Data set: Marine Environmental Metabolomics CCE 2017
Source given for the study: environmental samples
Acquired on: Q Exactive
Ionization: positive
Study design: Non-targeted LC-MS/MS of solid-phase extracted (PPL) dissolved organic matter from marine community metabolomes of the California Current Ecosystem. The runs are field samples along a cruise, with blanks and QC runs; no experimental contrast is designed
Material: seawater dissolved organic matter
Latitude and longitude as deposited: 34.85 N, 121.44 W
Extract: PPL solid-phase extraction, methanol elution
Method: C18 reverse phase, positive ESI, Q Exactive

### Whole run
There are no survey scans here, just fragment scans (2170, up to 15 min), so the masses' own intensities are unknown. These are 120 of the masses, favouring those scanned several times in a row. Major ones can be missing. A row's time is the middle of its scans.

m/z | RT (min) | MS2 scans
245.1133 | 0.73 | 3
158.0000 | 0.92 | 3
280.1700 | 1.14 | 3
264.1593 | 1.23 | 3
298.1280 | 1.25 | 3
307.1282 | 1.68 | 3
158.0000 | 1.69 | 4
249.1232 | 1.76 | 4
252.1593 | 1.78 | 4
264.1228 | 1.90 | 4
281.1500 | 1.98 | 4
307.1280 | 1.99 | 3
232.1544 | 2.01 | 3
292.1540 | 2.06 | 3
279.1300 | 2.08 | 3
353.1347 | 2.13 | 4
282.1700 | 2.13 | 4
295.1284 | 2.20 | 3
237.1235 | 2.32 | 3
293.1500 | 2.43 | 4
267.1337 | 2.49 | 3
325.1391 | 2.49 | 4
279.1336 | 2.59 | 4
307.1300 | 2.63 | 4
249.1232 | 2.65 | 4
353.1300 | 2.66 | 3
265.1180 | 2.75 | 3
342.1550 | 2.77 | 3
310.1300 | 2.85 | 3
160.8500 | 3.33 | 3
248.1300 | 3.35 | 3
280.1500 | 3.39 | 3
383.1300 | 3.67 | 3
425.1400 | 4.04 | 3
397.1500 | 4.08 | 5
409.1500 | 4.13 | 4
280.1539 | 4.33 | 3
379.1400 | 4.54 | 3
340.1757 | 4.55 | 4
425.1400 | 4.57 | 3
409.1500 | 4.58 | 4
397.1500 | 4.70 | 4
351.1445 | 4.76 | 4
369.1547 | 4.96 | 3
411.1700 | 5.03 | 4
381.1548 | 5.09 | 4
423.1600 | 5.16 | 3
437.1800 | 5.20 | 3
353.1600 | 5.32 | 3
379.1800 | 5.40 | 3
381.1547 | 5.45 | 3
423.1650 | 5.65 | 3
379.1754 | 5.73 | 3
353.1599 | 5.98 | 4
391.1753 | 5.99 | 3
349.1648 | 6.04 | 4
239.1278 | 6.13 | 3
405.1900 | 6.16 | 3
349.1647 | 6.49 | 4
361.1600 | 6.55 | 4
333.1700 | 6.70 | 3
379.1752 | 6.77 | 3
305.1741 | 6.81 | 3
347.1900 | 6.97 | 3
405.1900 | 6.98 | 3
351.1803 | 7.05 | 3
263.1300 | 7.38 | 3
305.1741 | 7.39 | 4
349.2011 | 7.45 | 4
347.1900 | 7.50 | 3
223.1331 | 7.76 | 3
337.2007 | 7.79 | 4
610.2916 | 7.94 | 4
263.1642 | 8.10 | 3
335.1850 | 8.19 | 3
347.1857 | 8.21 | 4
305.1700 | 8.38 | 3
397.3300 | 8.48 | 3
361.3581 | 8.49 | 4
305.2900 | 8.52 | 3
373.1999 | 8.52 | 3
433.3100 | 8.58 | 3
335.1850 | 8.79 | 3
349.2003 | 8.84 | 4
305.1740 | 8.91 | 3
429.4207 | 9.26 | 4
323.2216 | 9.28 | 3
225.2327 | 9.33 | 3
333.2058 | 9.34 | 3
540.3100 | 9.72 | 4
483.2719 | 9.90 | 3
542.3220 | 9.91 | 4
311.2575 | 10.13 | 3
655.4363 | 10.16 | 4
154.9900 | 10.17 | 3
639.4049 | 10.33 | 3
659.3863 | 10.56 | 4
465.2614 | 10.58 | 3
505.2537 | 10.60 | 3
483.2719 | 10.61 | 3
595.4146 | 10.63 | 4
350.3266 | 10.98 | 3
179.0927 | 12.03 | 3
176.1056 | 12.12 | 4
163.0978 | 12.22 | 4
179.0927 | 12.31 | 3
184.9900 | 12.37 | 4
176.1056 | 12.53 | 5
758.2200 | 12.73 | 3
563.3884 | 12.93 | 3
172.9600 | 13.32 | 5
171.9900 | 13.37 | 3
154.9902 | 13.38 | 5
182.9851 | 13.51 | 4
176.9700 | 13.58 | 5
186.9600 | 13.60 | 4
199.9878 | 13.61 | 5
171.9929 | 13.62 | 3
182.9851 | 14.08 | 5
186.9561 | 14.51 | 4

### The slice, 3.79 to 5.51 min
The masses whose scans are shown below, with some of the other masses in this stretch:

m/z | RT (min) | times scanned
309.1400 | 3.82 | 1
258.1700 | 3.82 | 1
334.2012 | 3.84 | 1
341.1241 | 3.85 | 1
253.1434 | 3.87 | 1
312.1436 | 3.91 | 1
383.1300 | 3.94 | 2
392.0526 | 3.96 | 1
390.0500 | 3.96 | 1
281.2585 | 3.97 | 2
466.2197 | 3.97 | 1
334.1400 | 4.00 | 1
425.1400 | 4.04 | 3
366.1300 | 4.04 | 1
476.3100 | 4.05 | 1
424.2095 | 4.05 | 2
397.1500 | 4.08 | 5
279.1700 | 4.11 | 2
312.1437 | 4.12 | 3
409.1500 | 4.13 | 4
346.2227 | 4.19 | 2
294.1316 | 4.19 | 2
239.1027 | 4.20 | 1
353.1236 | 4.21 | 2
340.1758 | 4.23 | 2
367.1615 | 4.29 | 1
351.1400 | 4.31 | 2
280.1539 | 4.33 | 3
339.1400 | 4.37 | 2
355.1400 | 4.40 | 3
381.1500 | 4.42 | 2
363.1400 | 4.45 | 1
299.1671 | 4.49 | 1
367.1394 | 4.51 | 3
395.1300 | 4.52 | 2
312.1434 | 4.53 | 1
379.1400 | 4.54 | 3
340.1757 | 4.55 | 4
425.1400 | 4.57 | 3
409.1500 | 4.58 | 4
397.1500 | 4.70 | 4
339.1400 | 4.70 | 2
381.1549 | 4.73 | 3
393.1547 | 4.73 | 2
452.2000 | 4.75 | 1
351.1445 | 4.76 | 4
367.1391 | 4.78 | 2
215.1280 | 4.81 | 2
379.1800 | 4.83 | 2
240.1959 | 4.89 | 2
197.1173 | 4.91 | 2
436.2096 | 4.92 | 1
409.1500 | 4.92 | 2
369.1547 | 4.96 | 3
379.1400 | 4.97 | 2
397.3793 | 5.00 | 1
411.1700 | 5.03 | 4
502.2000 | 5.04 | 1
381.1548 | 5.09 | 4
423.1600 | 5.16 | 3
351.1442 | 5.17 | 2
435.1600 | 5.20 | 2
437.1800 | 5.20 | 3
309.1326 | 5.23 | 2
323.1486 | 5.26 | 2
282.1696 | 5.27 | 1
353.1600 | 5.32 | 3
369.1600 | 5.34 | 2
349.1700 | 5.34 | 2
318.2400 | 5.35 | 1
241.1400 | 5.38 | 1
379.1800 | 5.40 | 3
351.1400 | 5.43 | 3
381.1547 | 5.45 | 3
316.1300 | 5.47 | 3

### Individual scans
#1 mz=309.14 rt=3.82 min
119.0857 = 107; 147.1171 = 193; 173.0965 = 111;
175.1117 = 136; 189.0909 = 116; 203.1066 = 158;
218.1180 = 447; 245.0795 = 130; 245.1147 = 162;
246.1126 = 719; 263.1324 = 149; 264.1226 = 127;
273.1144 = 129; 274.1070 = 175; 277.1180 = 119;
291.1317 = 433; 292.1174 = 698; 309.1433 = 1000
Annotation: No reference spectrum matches. No formula scored well. Fragments with one fitting formula: 119.0857 C9H11+.

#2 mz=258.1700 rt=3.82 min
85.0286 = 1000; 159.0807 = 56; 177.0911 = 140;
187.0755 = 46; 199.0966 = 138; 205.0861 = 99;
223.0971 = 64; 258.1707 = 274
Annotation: Level 3: CAR 6:1 | C13H23NO4 | [M+H]+.
Annotated peaks:
  85.0286 C4H5O2+
  159.0807 C11H11O+
  177.0911 C11H13O2+
  199.0966 C10H15O4+ (C3H9N lost)
  258.1707 C13H24NO4+ (precursor)

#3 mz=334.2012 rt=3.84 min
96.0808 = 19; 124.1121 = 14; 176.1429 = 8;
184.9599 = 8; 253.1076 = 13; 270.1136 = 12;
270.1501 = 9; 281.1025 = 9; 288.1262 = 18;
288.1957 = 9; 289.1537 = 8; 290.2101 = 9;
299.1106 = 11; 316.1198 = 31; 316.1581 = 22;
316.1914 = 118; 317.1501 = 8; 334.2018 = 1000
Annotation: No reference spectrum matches. No formula scored well. Fragments with one fitting formula: 124.1121 C8H14N+, 96.0808 C6H10N+.

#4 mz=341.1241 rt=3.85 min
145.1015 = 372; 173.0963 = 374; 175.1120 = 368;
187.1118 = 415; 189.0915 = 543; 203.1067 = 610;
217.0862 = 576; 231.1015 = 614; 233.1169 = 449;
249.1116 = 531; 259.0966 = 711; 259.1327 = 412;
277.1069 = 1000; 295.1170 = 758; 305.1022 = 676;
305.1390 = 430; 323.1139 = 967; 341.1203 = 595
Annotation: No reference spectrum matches. No formula scored well.

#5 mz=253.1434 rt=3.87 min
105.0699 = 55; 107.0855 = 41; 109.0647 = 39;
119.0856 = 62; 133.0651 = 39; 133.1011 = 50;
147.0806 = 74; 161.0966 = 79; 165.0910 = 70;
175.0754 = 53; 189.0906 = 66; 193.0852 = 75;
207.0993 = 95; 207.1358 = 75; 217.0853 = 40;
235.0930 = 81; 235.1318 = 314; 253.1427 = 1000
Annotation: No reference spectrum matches. No formula scored well. Fragments with one fitting formula: 119.0856 C9H11+, 109.0647 C7H9O+, 107.0855 C8H11+, 105.0699 C8H9+.

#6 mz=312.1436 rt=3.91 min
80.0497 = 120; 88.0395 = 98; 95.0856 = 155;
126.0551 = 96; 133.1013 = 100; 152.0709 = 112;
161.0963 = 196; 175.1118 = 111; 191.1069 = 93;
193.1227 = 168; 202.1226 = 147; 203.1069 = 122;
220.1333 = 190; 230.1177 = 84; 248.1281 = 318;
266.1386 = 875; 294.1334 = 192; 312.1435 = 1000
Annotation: [M+H]+ of 3-Pyrrolidineacetic acid, 2-carboxy-4-[(1Z,3E,5R)-5-carboxy-1-methyl-1,3-hexadien-1-yl]-, (2S,3S,4S)- (C15H21NO6); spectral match. CC(=CC=CC(C)C(=O)O)C1CNC(C(=O)O)C1CC(=O)O.
Annotated peaks:
  80.0497 C5H6N+
  88.0395 C3H6NO2+
  95.0856 C7H11+
  126.0551 C6H8NO2+
  152.0709 C8H10NO2+
  161.0963 C11H13O+
  175.1118 C12H15O+
  191.1069 C12H15O2+
  193.1227 C12H17O2+
  202.1226 C13H16NO+
  203.1069 C13H15O2+
  220.1333 C13H18NO2+ (C2H4O4 lost)
  230.1177 C14H16NO2+
  248.1281 C14H18NO3+ (CH2O2 + H2O lost)
  266.1386 C14H20NO4+ (CH2O2 lost)
  294.1334 C15H20NO5+ (H2O lost)
  312.1435 C15H22NO6+ (precursor)

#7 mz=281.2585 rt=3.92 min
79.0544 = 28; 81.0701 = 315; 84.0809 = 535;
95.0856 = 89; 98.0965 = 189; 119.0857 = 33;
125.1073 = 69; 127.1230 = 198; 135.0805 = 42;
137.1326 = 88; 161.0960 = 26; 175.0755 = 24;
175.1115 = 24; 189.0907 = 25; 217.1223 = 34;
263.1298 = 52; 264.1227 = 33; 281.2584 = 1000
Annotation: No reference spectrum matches. No formula scored well. Fragments with one fitting formula: 137.1326 C10H17+, 127.1230 C7H15N2+, 125.1073 C7H13N2+, 98.0965 C6H12N+, 95.0856 C7H11+, 84.0809 C5H10N+, 81.0701 C6H9+, 79.0544 C6H7+. Possible markers: 84.0809 (lysine or pipecolate immonium).

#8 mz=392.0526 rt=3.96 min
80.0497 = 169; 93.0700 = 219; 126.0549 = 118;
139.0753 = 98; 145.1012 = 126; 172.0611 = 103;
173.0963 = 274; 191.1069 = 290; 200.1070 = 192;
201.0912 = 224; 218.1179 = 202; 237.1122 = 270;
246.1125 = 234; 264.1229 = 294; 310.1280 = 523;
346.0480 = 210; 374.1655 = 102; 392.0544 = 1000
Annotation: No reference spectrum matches. No formula scored well. Fragments with one fitting formula: 126.0549 C6H8NO2+, 93.0700 C7H9+, 80.0497 C5H6N+.

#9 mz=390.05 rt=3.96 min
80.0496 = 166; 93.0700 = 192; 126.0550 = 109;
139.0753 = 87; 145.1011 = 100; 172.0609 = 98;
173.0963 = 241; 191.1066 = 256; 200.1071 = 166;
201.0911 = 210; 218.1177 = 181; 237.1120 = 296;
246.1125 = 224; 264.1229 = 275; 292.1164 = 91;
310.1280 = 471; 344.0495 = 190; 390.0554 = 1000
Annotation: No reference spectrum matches. No formula scored well. Fragments with one fitting formula: 172.0609 C7H10NO4+, 126.0550 C6H8NO2+, 93.0700 C7H9+, 80.0496 C5H6N+.

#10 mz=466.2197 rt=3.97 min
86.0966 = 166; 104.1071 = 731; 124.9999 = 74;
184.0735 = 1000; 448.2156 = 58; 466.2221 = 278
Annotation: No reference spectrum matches. No formula scored well. Fragments with one fitting formula: 104.1071 C5H14NO+, 86.0966 C5H12N+. Possible markers: 104.1071 (choline).

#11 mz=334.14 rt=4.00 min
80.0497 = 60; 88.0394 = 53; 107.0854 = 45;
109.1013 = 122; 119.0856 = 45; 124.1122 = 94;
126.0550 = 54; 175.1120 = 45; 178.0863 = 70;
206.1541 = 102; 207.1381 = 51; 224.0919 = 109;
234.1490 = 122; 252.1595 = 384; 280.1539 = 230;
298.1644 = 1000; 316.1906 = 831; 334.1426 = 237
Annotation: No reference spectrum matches. No formula scored well. Fragments with one fitting formula: 126.0550 C6H8NO2+, 124.1122 C8H14N+, 109.1013 C8H13+, 88.0394 C3H6NO2+, 80.0497 C5H6N+.

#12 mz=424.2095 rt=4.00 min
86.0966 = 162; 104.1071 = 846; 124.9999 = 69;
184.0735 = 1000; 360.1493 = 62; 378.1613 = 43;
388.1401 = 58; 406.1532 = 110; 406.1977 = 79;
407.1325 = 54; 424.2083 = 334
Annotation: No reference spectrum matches. No formula scored well. Fragments with one fitting formula: 104.1071 C5H14NO+, 86.0966 C5H12N+. Possible markers: 104.1071 (choline).

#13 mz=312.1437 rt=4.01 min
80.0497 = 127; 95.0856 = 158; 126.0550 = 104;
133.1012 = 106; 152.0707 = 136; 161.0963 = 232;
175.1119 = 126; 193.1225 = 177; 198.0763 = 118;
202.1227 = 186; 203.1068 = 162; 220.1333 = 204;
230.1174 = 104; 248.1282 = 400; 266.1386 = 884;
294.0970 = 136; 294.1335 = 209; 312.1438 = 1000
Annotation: [M+H]+ of 3-Pyrrolidineacetic acid, 2-carboxy-4-[(1Z,3E,5R)-5-carboxy-1-methyl-1,3-hexadien-1-yl]-, (2S,3S,4S)- (C15H21NO6); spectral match. CC(=CC=CC(C)C(=O)O)C1CNC(C(=O)O)C1CC(=O)O. Class: Organic acids and derivatives > Carboxylic acids and derivatives.
Annotated peaks:
  80.0497 C5H6N+
  95.0856 C7H11+
  126.0550 C6H8NO2+
  152.0707 C8H10NO2+
  161.0963 C11H13O+
  175.1119 C12H15O+
  193.1225 C12H17O2+
  198.0763 C9H12NO4+
  202.1227 C13H16NO+
  203.1068 C13H15O2+
  220.1333 C13H18NO2+ (C2H4O4 lost)
  230.1174 C14H16NO2+
  248.1282 C14H18NO3+ (CH2O2 + H2O lost)
  266.1386 C14H20NO4+ (CH2O2 lost)
  294.1335 C15H20NO5+ (H2O lost)
  312.1438 C15H22NO6+ (precursor)

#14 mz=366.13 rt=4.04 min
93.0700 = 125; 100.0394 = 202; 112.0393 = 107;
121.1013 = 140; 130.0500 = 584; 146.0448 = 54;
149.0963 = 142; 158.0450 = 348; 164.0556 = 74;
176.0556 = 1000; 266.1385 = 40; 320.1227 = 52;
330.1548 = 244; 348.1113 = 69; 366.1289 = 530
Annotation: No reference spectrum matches. No formula scored well. Fragments with one fitting formula: 158.0450 C6H8NO4+, 149.0963 C10H13O+, 146.0448 C5H8NO4+, 130.0500 C5H8NO3+, 121.1013 C9H13+, 112.0393 C5H6NO2+, 100.0394 C4H6NO2+, 93.0700 C7H9+.

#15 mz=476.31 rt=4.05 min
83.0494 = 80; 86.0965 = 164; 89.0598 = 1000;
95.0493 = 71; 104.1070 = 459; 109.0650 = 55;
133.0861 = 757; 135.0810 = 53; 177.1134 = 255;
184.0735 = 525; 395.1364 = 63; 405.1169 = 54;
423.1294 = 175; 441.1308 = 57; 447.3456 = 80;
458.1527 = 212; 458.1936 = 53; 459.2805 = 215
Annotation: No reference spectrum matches. No formula scored well. Fragments with one fitting formula: 135.0810 C9H11O+, 109.0650 C7H9O+, 104.1070 C5H14NO+, 95.0493 C6H7O+, 89.0598 C4H9O2+, 86.0965 C5H12N+, 83.0494 C5H7O+. Possible markers: 104.1070 (choline), 89.0598 (polyethylene glycol unit).

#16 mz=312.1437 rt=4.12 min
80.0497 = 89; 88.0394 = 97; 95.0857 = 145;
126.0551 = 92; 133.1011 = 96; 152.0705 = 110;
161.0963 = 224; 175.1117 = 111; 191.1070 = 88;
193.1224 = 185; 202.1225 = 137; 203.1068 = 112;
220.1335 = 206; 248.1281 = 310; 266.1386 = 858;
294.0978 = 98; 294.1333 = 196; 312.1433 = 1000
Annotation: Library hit: 3-Pyrrolidineacetic acid, 2-carboxy-4-[(1Z,3E,5R)-5-carboxy-1-methyl-1,3-hexadien-1-yl]-, (2S,3S,4S)-; C15H21NO6; [M+H]+; C(C)(C=CC=C(C)C1CNC(C(=O)O)C1CC(=O)O)C(=O)O.
Annotated peaks:
  80.0497 C5H6N+
  88.0394 C3H6NO2+
  95.0857 C7H11+
  126.0551 C6H8NO2+
  152.0705 C8H10NO2+
  161.0963 C11H13O+
  175.1117 C12H15O+
  191.1070 C12H15O2+
  193.1224 C12H17O2+
  202.1225 C13H16NO+
  203.1068 C13H15O2+
  220.1335 C13H18NO2+ (C2H4O4 lost)
  248.1281 C14H18NO3+ (CH2O2 + H2O lost)
  266.1386 C14H20NO4+ (CH2O2 lost)
  294.1333 C15H20NO5+ (H2O lost)
  312.1433 C15H22NO6+ (precursor)

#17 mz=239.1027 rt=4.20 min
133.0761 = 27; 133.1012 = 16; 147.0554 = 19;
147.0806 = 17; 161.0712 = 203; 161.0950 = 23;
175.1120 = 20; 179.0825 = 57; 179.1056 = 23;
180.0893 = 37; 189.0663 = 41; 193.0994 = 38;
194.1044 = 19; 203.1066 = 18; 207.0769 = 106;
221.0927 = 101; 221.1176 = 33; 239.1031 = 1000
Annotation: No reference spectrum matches. No formula scored well. Fragments with one fitting formula: 133.0761 C8H9N2+.

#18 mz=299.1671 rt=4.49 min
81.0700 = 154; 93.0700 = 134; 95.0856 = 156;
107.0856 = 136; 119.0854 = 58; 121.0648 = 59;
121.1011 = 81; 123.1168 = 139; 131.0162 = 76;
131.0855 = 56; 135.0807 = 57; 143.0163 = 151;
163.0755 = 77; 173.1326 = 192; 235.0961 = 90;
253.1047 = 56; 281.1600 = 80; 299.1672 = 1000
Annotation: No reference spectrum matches. No formula scored well. Fragments with one fitting formula: 135.0807 C9H11O+, 123.1168 C9H15+, 121.1011 C9H13+, 121.0648 C8H9O+, 119.0854 C9H11+, 107.0856 C8H11+, 95.0856 C7H11+, 93.0700 C7H9+, 81.0700 C6H9+.

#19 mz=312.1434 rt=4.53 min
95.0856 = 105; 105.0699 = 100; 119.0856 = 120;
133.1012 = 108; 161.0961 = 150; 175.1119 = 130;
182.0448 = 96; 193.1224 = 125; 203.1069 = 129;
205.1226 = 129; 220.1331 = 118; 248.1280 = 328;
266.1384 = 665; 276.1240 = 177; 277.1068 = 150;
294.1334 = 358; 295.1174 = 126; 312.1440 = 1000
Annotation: Level 3: C15H21NO6 | [M+H]+ | 3-Pyrrolidineacetic acid, 2-carboxy-4-[(1Z,3E,5R)-5-carboxy-1-methyl-1,3-hexadien-1-yl]-, (2S,3S,4S)- or isomer | OC(=O)C1NCC(C(C)=CC=CC(C)C(=O)O)C1CC(=O)O. Belongs to Carboxylic acids and derivatives.
Annotated peaks:
  95.0856 C7H11+
  105.0699 C8H9+
  119.0856 C9H11+
  161.0961 C11H13O+
  175.1119 C12H15O+
  193.1224 C12H17O2+
  203.1069 C13H15O2+
  220.1331 C13H18NO2+ (C2H4O4 lost)
  248.1280 C14H18NO3+ (CH2O2 + H2O lost)
  266.1384 C14H20NO4+ (CH2O2 lost)
  276.1240 C15H18NO4+ (2 H2O lost)
  294.1334 C15H20NO5+ (H2O lost)
  312.1440 C15H22NO6+ (precursor)

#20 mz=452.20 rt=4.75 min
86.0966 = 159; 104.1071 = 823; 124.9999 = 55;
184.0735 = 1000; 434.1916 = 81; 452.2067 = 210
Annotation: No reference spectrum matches. No formula scored well. Fragments with one fitting formula: 104.1071 C5H14NO+, 86.0966 C5H12N+. Possible markers: 104.1071 (choline).

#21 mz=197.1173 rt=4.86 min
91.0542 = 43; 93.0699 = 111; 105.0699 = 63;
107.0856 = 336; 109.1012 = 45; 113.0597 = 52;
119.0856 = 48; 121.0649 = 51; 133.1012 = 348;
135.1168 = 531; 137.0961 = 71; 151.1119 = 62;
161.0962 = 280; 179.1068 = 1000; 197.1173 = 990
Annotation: Loliolide, C11H16O3, [M+H]+, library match (level 2). SMILES CC1(C)CC(O)CC2(C)OC(=O)C=C12 No standard was run, so an isomer is possible. Belongs to Organoheterocyclic compounds / Benzofurans.
Annotated peaks:
  91.0542 C7H7+
  93.0699 C7H9+
  105.0699 C8H9+ (C3H8O3 lost)
  107.0856 C8H11+ (C3H6O3 lost)
  109.1012 C8H13+ (C3H4O3 lost)
  113.0597 C6H9O2+ (C5H8O lost)
  119.0856 C9H11+ (C2H6O3 lost)
  121.0649 C8H9O+ (C3H8O2 lost)
  135.1168 C10H15+ (CH2O3 lost)
  137.0961 C9H13O+ (C2H4O2 lost)
  151.1119 C10H15O+ (CH2O2 lost)
  161.0962 C11H13O+ (2 H2O lost)
  179.1068 C11H15O2+ (H2O lost)
  197.1173 C11H17O3+ (precursor)

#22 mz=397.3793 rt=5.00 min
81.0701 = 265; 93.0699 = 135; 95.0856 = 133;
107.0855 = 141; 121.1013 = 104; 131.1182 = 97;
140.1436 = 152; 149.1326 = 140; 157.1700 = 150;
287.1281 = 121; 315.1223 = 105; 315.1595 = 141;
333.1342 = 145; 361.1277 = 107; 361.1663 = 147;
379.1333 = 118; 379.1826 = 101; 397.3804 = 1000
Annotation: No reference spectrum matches. No formula scored well. Fragments with one fitting formula: 157.1700 C9H21N2+, 149.1326 C11H17+, 140.1436 C9H18N+, 131.1182 C6H15N2O+, 121.1013 C9H13+, 107.0855 C8H11+, 95.0856 C7H11+, 93.0699 C7H9+, 81.0701 C6H9+.

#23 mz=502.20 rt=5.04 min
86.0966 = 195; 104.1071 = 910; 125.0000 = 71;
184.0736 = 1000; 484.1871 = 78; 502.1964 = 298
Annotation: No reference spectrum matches. No formula scored well. Fragments with one fitting formula: 104.1071 C5H14NO+, 86.0966 C5H12N+. Possible markers: 104.1071 (choline).

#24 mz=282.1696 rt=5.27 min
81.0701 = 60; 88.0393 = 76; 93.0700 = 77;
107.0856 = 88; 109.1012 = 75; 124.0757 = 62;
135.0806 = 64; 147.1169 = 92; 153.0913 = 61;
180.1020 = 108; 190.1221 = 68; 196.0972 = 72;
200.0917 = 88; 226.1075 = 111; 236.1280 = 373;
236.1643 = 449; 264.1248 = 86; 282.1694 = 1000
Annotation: Tentative: Dainic Acid A (C15H23NO4, [M+H]+), C(CC=C(C)C)=C(C)C1CNC(C(=O)O)C1CC(=O)O, or a close isomer. (Organic acids and derivatives > Carboxylic acids and derivatives).
Annotated peaks:
  81.0701 C6H9+
  88.0393 C3H6NO2+
  93.0700 C7H9+
  107.0856 C8H11+
  109.1012 C8H13+
  135.0806 C9H11O+
  147.1169 C11H15+
  153.0913 C9H13O2+
  180.1020 C10H14NO2+
  196.0972 C10H14NO3+ (C5H10O lost)
  200.0917 C9H14NO4+ (C6H10 lost)
  226.1075 C11H16NO4+ (C4H8 lost)
  236.1643 C14H22NO2+ (CH2O2 lost)
  282.1694 C15H24NO4+ (precursor)

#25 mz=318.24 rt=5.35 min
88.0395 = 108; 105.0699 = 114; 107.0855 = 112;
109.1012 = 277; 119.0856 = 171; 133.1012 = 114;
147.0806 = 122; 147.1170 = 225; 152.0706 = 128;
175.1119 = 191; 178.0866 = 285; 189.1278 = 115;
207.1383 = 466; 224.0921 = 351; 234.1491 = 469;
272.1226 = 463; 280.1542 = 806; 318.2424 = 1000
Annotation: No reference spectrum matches. No formula scored well. Fragments with one fitting formula: 109.1012 C8H13+, 107.0855 C8H11+, 105.0699 C8H9+, 88.0395 C3H6NO2+.

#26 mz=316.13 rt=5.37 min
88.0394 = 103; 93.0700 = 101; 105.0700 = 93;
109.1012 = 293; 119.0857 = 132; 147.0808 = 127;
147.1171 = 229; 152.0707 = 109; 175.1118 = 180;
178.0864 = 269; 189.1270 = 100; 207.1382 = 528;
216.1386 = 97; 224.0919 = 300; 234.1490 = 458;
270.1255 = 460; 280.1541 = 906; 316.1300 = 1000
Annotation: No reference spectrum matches. No formula scored well. Fragments with one fitting formula: 152.0707 C8H10NO2+, 147.1171 C11H15+, 119.0857 C9H11+, 109.1012 C8H13+, 105.0700 C8H9+, 93.0700 C7H9+, 88.0394 C3H6NO2+.

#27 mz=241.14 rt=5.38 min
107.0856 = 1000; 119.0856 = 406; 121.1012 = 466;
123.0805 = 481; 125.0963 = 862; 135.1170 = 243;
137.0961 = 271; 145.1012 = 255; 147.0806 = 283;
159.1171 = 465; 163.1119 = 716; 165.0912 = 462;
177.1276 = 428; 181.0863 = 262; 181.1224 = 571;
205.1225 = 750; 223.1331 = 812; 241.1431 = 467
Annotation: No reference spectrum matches. No formula scored well.

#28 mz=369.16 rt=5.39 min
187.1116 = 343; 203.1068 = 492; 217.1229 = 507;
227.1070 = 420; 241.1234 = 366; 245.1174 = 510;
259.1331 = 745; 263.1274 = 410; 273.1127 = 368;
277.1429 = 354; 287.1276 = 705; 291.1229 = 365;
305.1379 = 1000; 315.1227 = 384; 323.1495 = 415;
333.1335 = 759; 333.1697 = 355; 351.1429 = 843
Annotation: Likely calcium adduct ion: CaC12H31N3O5S+.

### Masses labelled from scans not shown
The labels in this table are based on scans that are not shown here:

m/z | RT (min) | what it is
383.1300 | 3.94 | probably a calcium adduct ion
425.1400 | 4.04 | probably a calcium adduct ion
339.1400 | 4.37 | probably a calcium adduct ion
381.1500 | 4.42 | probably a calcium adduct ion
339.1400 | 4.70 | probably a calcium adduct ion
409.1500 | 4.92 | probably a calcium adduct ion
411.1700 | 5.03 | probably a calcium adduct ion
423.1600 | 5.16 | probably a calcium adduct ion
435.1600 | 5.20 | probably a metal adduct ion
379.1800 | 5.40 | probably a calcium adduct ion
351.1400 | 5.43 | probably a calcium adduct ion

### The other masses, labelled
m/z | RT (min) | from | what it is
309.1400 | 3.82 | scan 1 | unknown
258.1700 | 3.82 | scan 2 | CAR 6:1, C13H23NO4 [M+H]+
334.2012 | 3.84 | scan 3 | unknown
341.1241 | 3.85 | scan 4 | unknown
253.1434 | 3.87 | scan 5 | unknown
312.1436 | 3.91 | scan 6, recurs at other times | putatively 3-Pyrrolidineacetic acid, 2-carboxy-4-[(1Z,3E,5R)-5-carboxy-1-methyl-1,3-hexadien-1-yl]-, (2S,3S,4S)-, C15H21NO6 [M+H]+ (perhaps background, or a peak's tail)
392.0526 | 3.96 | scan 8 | unknown
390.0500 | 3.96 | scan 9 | unknown
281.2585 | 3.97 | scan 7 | unknown
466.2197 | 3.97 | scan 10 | unknown
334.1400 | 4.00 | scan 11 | unknown
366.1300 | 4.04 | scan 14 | unknown
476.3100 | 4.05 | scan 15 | unknown
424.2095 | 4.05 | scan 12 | unknown
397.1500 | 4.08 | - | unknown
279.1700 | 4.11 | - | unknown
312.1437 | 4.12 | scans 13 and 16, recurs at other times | putatively 3-Pyrrolidineacetic acid, 2-carboxy-4-[(1Z,3E,5R)-5-carboxy-1-methyl-1,3-hexadien-1-yl]-, (2S,3S,4S)-, C15H21NO6 [M+H]+ (perhaps background, or a peak's tail)
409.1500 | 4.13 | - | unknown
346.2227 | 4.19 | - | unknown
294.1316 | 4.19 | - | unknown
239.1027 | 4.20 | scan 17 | unknown
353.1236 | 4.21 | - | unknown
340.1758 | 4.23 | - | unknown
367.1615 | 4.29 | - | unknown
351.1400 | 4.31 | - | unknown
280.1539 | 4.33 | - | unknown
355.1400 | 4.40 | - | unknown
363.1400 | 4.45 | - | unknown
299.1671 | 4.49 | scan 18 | unknown
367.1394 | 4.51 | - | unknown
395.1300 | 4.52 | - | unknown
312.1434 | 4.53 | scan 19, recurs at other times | tentatively 3-Pyrrolidineacetic acid, 2-carboxy-4-[(1Z,3E,5R)-5-carboxy-1-methyl-1,3-hexadien-1-yl]-, (2S,3S,4S)- or an isomer, C15H21NO6 [M+H]+ (perhaps background, or a peak's tail)
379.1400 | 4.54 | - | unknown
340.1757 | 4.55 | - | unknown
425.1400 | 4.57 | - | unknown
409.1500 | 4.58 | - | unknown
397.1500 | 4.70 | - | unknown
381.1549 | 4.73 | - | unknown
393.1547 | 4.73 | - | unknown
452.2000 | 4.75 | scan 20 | unknown
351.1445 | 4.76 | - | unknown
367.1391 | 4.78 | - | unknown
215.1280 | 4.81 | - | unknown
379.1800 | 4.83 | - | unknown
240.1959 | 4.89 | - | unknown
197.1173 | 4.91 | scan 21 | putatively Loliolide, C11H16O3 [M+H]+
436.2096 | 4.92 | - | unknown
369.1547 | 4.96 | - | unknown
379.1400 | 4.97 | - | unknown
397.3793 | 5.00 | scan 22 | unknown
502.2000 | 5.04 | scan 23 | unknown
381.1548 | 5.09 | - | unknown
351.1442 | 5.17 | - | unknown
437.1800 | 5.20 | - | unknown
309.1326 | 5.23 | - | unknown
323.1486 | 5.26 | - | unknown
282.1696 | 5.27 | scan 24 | tentatively Dainic Acid A or an isomer, C15H23NO4 [M+H]+
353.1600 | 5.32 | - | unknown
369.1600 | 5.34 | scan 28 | probably a calcium adduct ion
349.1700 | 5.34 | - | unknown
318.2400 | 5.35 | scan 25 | unknown
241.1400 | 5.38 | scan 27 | unknown
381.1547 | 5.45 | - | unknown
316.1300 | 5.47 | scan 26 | unknown